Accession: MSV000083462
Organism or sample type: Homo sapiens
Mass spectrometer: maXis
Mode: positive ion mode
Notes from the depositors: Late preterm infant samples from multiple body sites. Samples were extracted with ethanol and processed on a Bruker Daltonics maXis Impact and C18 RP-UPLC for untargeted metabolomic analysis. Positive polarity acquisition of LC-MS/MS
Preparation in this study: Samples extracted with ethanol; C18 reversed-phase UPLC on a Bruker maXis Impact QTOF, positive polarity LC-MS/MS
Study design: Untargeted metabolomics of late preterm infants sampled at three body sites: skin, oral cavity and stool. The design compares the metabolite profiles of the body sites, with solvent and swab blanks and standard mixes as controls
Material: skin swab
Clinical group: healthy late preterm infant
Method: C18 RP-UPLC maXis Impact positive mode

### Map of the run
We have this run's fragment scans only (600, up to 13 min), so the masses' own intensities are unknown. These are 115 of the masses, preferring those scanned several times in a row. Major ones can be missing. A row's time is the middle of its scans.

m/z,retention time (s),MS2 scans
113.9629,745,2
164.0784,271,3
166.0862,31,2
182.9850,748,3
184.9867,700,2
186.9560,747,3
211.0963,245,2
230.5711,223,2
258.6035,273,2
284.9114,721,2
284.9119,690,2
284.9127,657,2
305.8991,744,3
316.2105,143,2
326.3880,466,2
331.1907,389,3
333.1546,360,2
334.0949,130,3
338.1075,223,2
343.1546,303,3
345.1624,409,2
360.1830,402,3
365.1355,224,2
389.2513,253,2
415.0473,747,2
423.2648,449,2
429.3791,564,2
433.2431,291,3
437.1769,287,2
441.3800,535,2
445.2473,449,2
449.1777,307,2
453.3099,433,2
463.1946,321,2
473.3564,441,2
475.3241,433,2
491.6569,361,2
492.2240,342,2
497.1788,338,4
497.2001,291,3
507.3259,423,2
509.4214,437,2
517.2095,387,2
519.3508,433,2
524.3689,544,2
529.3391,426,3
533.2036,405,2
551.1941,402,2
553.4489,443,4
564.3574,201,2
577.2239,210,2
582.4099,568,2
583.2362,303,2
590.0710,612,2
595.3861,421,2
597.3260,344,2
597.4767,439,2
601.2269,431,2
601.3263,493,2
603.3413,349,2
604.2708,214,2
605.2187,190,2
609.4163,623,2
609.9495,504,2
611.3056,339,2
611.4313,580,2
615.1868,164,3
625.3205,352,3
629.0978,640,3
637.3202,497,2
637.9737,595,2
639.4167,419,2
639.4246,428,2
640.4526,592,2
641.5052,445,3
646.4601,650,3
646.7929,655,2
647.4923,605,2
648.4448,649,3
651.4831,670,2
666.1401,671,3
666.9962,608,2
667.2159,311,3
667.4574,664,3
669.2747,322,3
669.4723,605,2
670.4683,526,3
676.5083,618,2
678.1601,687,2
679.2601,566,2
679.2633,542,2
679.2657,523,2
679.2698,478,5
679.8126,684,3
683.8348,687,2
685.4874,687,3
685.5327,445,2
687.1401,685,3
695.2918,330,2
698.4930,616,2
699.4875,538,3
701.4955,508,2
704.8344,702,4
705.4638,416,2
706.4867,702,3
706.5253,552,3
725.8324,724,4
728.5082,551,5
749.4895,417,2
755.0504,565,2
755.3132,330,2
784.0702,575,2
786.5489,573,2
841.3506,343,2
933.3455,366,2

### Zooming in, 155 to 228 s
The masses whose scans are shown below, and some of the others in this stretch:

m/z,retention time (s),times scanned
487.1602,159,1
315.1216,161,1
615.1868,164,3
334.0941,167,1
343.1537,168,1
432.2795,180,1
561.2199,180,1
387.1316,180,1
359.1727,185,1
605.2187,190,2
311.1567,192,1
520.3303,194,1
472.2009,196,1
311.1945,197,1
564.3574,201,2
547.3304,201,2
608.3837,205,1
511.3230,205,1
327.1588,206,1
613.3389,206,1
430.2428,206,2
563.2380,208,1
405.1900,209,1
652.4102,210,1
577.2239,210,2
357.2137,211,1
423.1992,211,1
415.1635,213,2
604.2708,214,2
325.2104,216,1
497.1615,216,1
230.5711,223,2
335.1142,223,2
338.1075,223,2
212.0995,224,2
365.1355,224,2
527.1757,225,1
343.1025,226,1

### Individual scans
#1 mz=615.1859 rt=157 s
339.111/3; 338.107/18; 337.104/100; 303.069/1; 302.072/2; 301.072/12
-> Tentative composition C26H40NaO11S2+. Another ion of the same compound would help confirm this.

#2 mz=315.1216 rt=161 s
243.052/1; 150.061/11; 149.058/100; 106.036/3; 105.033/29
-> [M+H]+ of C18H18O5, probably Diethylene glycol dibenzoate, O=C(OCCOCCOC(=O)c1ccccc1)c1ccccc1. This scan alone may not settle the call.
Peak assignments:
  m/z 105.033 C7H5O+ benzoyl
  m/z 149.058 C9H9O2+ (piece *CCOC(=O)c1ccccc1)
Possible structures for C18H18O5 [M+H]+ (probability):
  75% Diethylene glycol dibenzoate, O=C(OCCOCCOC(=O)c1ccccc1)c1ccccc1
  25% not listed

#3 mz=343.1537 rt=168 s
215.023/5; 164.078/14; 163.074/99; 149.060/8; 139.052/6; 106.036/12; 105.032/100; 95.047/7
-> [M+H]+ of C20H22O5; best candidate, uncertain: Di(propylene glycol) dibenzoate, CC(COCC(C)OC(=O)c1ccccc1)OC(=O)c1ccccc1. Likely class: Benzene and substituted derivatives.
Peak assignments:
  m/z 105.032 C7H5O+
  m/z 149.060 C9H9O2+
  m/z 163.074 C10H11O2+
Possible structures for C20H22O5 [M+H]+ (probability):
  60% Di(propylene glycol) dibenzoate, CC(COCC(C)OC(=O)c1ccccc1)OC(=O)c1ccccc1
  11% 2-(2-benzoyloxypropoxy)propyl benzoate, CC(COC(=O)c1ccccc1)OCC(C)OC(=O)c1ccccc1
  10% 3-(3-benzoyloxypropoxy)propyl benzoate, O=C(OCCCOCCCOC(=O)c1ccccc1)c1ccccc1
  9% 2-(1-benzoyloxypropan-2-yloxy)propyl benzoate, CC(COC(=O)c1ccccc1)OC(C)COC(=O)c1ccccc1
  10% not listed

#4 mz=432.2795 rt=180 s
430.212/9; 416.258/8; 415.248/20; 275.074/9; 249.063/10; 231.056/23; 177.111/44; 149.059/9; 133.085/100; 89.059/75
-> [M+NH4]+ of C18H38O10, probably Nonaethylene glycol, OCCOCCOCCOCCOCCOCCOCCOCCOCCO. Likely class: Organooxygen compounds.
Peak assignments:
  m/z 89.059 C4H9O2+ (piece *CCOCCO)
  m/z 133.085 C6H13O3+ (piece *CCOCCOCCO)
  m/z 149.059 C9H9O2+
  m/z 177.111 C8H17O4+ (piece *CCOCCOCCOCCO)
Possible structures for C18H38O10 [M+NH4]+ (probability):
  85% Nonaethylene glycol, OCCOCCOCCOCCOCCOCCOCCOCCOCCO
  15% not listed

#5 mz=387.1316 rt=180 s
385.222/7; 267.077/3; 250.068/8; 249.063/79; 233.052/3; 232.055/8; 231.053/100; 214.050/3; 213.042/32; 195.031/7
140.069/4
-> Formula candidates: C18H19N4O6+, score 0.13.

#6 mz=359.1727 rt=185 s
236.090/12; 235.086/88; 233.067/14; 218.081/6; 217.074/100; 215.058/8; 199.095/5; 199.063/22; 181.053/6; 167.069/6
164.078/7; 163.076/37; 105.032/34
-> Formula candidates: C18H23N4O4+, score 0.33.

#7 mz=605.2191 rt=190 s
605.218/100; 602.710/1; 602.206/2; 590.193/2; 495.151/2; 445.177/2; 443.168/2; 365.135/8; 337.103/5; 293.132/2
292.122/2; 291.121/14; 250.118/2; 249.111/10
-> Likely Lyoniresinol 9'-glucoside, COc1cc(C2c3c(cc(OC)c(O)c3OC)CC(CO)C2COC2OC(CO)C(O)C(O)C2O)cc(OC)c1O or a close isomer (C28H38O13, [M+Na]+). Likely class: Lignan glycosides.
Peak assignments:
  m/z 337.103 C18H18NaO5+
  m/z 365.135 C20H22NaO5+
  m/z 443.168 C22H28NaO8+
  m/z 445.177 C20H29O11+
  m/z 605.218 precursor

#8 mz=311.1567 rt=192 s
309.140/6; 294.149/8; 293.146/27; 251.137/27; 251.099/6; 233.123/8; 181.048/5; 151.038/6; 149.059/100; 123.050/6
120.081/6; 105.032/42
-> Ion formula C15H23N2O5+; adduct and structure open. This scan alone may not settle the call.
Peak assignments:
  m/z 105.032 C7H5O+
  m/z 120.081 C8H10N+
  m/z 149.059 C9H9O2+
  m/z 151.038 C8H7O3+
  m/z 181.048 C9H9O4+
  m/z 251.137 C13H19N2O3+

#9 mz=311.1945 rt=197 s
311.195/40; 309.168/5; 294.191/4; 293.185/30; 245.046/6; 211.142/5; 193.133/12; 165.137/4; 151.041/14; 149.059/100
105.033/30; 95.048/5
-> Likely formula C16H26N2O4 ([M+H]+, ion C16H27N2O4+).
Peak assignments:
  m/z 95.048 C6H7O+
  m/z 105.033 C7H5O+
  m/z 149.059 C9H9O2+
  m/z 193.133 C11H17N2O+
  m/z 293.185 C16H25N2O3+
  m/z 311.195 precursor

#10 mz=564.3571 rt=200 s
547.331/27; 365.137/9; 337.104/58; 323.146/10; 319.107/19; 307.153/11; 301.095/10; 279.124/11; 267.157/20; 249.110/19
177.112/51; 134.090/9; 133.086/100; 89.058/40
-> [M+NH4]+ of C24H50O13, probably dodecaethylene glycol, OCCOCCOCCOCCOCCOCCOCCOCCOCCOCCOCCOCCO. Likely class: Organooxygen compounds.
Peak assignments:
  m/z 89.058 C4H9O2+ (piece *CCOCCO)
  m/z 133.086 C6H13O3+ (piece *CCOCCOCCO)
  m/z 177.112 C8H17O4+ (piece *CCOCCOCCOCCO)
  m/z 249.110 C14H17O4+
  m/z 267.157 C15H23O4+
  m/z 279.124 C15H19O5+
  m/z 307.153 C17H23O5+
  m/z 547.331 C24H51O13+
Possible structures for C24H50O13 [M+NH4]+ (probability):
  83% dodecaethylene glycol, OCCOCCOCCOCCOCCOCCOCCOCCOCCOCCOCCOCCO
  17% not listed

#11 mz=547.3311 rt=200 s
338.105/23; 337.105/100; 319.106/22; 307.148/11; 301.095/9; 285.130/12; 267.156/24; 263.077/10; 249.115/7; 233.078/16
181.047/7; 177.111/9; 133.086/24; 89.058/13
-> Comes out with scan 10, and together they fit one molecule, C24H50O13, as [M+NH4]+ there and [M+H]+ here. That would make the ion C24H51O13+.

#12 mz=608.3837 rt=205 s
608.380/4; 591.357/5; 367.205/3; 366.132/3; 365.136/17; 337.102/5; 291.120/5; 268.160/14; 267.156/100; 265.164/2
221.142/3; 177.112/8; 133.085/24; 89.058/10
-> Tentative composition C26H58NO14+. Much of the strong signal is not assigned to this ion.

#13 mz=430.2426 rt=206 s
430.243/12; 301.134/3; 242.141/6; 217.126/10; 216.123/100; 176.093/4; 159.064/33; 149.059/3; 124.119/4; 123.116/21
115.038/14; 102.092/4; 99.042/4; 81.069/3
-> [M+H]+ of C21H35NO8, probably COC(=O)CCC(=O)OCCN1C(C)(C)CC(OC(=O)CCC(=O)OC)CC1(C)C. Likely class: Carboxylic acids and derivatives.
Peak assignments:
  m/z 102.092 C5H12NO+
  m/z 115.038 C5H7O3+ (piece *C(=O)CCC(=O)OC)
  m/z 123.116 C9H15+
  m/z 159.064 C7H11O4+ (piece *CCOC(=O)CCC(=O)OC)
  m/z 216.123 C10H18NO4+
  m/z 242.141 C12H20NO4+
  m/z 430.243 precursor
Possible structures for C21H35NO8 [M+H]+ (probability):
  78% COC(=O)CCC(=O)OCCN1C(C)(C)CC(OC(=O)CCC(=O)OC)CC1(C)C
  22% not listed

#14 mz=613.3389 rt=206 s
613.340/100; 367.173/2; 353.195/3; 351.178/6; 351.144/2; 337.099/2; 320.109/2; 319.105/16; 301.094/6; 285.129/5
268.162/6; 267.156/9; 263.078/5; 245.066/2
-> [M+Na]+ of C26H54O14, probably HO-PEG13-OH, OCCOCCOCCOCCOCCOCCOCCOCCOCCOCCOCCOCCOCCO. Another ion of the same compound would help confirm this.
Peak assignments:
  m/z 263.078 C10H15O8+
  m/z 301.094 C13H17O8+
  m/z 319.105 C13H19O9+
  m/z 613.340 precursor

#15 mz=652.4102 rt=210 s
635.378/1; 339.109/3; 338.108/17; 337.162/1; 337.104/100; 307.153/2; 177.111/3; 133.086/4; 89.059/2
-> Tentative composition C28H62NO15+. This scan alone may not settle the call.

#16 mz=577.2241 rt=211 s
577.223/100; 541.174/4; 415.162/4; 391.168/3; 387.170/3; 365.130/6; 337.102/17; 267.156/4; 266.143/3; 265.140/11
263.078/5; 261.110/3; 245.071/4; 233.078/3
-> [M+Na]+ of C27H38O12; a weak lead is Ssioriside, COc1cc(CC(CO)C(COC2OCC(O)C(O)C2O)Cc2cc(OC)c(O)c(OC)c2)cc(OC)c1O or something close to it. Another ion of the same compound would help confirm this.
Peak assignments:
  m/z 233.078 C11H14NaO4+
  m/z 263.078 C10H15O8+
  m/z 265.140 C13H22NaO4+
  m/z 337.102 C18H18NaO5+
  m/z 387.170 C18H27O9+
  m/z 577.223 precursor

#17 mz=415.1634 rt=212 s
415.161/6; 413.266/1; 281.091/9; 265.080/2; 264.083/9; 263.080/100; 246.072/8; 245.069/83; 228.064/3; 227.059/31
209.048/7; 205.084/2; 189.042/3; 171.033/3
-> Tentative composition C19H27O10+. May be an in-source fragment.
Peak assignments:
  m/z 245.069 C10H13O7+
  m/z 263.080 C10H15O8+
  m/z 415.161 precursor

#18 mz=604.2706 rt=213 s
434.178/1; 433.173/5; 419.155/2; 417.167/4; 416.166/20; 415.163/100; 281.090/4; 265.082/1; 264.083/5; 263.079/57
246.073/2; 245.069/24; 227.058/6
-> Likely formula C30H39N5O7 ([M+Na]+, ion C30H39N5NaO7+). Another ion of the same compound would help confirm this.

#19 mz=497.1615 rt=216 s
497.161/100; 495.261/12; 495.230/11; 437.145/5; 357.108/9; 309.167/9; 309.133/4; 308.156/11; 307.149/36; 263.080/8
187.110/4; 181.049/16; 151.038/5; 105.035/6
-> Likely formula C21H30O12 ([M+Na]+, ion C21H30NaO12+). This scan alone may not settle the call.
Peak assignments:
  m/z 105.035 C7H5O+
  m/z 263.080 C10H15O8+
  m/z 307.149 C15H24NaO5+
  m/z 497.161 precursor

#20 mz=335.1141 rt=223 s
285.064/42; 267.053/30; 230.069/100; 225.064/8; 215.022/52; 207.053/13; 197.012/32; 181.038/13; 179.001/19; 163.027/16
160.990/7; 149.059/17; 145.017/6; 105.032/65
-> Likely metal adduct ion.

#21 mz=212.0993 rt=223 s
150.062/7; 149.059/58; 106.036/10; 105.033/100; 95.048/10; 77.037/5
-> [M+H]+ of C11H14O4; best candidate, uncertain: 2-(2-Hydroxyethoxy)ethyl benzoate, O=C(OCCOCCO)c1ccccc1. Likely class: Benzene and substituted derivatives. What was isolated is the M+1 isotope of that ion.

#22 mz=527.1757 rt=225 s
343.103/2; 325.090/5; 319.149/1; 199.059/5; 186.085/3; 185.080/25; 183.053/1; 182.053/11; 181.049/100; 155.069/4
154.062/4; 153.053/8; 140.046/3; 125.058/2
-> [M+H]+ of C24H30O13; a weak lead is COc1cc(C(=O)OCC2OC(Oc3cc(OC)c(OC)c(OC)c3)C(O)C(O)C2O)cc(OC)c1O or something close to it. Likely class: Tannins.
Peak assignments:
  m/z 153.053 C8H9O3+
  m/z 181.049 C9H9O4+
  m/z 185.080 C9H13O4+
  m/z 199.059 C9H11O5+
  m/z 325.090 C15H17O8+
Possible structures for C24H30O13 [M+H]+ (probability):
  12% COc1cc(C(=O)OCC2OC(Oc3cc(OC)c(OC)c(OC)c3)C(O)C(O)C2O)cc(OC)c1O
  4% COc1cc(OC)c(OC2OC(COC(=O)c3cc(OC)c(O)c(OC)c3)C(O)C(O)C2O)c(OC)c1 (in silico)
  84% not listed

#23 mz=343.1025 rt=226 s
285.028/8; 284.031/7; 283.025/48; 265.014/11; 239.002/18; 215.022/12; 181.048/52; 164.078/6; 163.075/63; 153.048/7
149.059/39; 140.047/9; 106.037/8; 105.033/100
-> [M+H-H2O]+ of C15H20O10; a weak lead is COc1cc(C(=O)OCC2OC(O)C(O)C(O)C2O)cc(OC)c1O or something close to it. This scan alone may not settle the call.
Peak assignments:
  m/z 105.033 C7H5O+
  m/z 149.059 C9H9O2+
  m/z 163.075 C10H11O2+
  m/z 181.048 C9H9O4+

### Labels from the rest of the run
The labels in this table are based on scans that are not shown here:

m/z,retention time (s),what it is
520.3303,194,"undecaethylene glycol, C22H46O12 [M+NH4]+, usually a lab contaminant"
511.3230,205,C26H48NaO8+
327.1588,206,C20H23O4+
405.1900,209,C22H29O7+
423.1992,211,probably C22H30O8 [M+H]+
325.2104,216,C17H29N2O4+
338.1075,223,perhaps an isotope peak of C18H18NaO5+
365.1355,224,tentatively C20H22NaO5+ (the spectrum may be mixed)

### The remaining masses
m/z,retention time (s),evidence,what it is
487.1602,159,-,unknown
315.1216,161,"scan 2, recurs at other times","likely Diethylene glycol dibenzoate, C18H18O5 [M+H]+, usually a lab contaminant (perhaps background, or a peak's tail)"
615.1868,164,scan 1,tentatively C26H40NaO11S2+
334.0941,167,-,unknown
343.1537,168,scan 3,"tentatively Di(propylene glycol) dibenzoate, C20H22O5 [M+H]+, usually a lab contaminant"
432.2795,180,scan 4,"likely Nonaethylene glycol, C18H38O10 [M+NH4]+, usually a lab contaminant"
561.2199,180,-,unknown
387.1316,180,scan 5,unknown
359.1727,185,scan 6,unknown
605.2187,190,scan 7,"likely Lyoniresinol 9'-glucoside or an isomer, C28H38O13 [M+Na]+"
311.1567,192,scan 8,probably C15H23N2O5+
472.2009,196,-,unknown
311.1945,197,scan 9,probably C16H26N2O4 [M+H]+
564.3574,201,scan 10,"likely dodecaethylene glycol, C24H50O13 [M+NH4]+, usually a lab contaminant"
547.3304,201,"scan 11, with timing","probably [M+H]+ of the molecule that gives 564.3574 (likely dodecaethylene glycol), usually a lab contaminant"
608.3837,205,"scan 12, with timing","probably [M+NH4]+ of the molecule that gives 613.3389 (likely HO-PEG13-OH), usually a lab contaminant"
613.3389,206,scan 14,"likely HO-PEG13-OH, C26H54O14 [M+Na]+, usually a lab contaminant"
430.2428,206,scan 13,"likely COC(=O)CCC(=O)OCCN1C(C)(C)CC(OC(=O)CCC(=O)OC)CC1(C)C, C21H35NO8 [M+H]+, usually a lab contaminant"
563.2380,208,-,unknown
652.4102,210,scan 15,tentatively C28H62NO15+
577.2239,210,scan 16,"tentatively Ssioriside or an isomer, C27H38O12 [M+Na]+"
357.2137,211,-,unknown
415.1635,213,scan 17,tentatively C19H27O10+
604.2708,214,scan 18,probably C30H39N5O7 [M+Na]+
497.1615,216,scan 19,probably C21H30O12 [M+Na]+
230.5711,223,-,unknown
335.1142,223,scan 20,probably a metal adduct ion
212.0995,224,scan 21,perhaps an isotope peak of C11H15O4+
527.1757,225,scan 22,"tentatively COc1cc(C(=O)OCC2OC(Oc3cc(OC)c(OC)c(OC)c3)C(O)C(O)C2O)cc(OC)c1O or an isomer, C24H30O13 [M+H]+"
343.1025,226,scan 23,"tentatively COc1cc(C(=O)OCC2OC(O)C(O)C(O)C2O)cc(OC)c1O or an isomer, C15H20O10 [M+H-H2O]+"

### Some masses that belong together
- At 201 s, 2 masses probably come from one molecule, likely dodecaethylene glycol (C24H50O13), usually a lab contaminant: 564.3574 [M+NH4]+ and 547.3304 [M+H]+.
- At 206 s, 2 masses probably come from one molecule, likely HO-PEG13-OH (C26H54O14), usually a lab contaminant: 613.3389 [M+Na]+ and 608.3837 [M+NH4]+.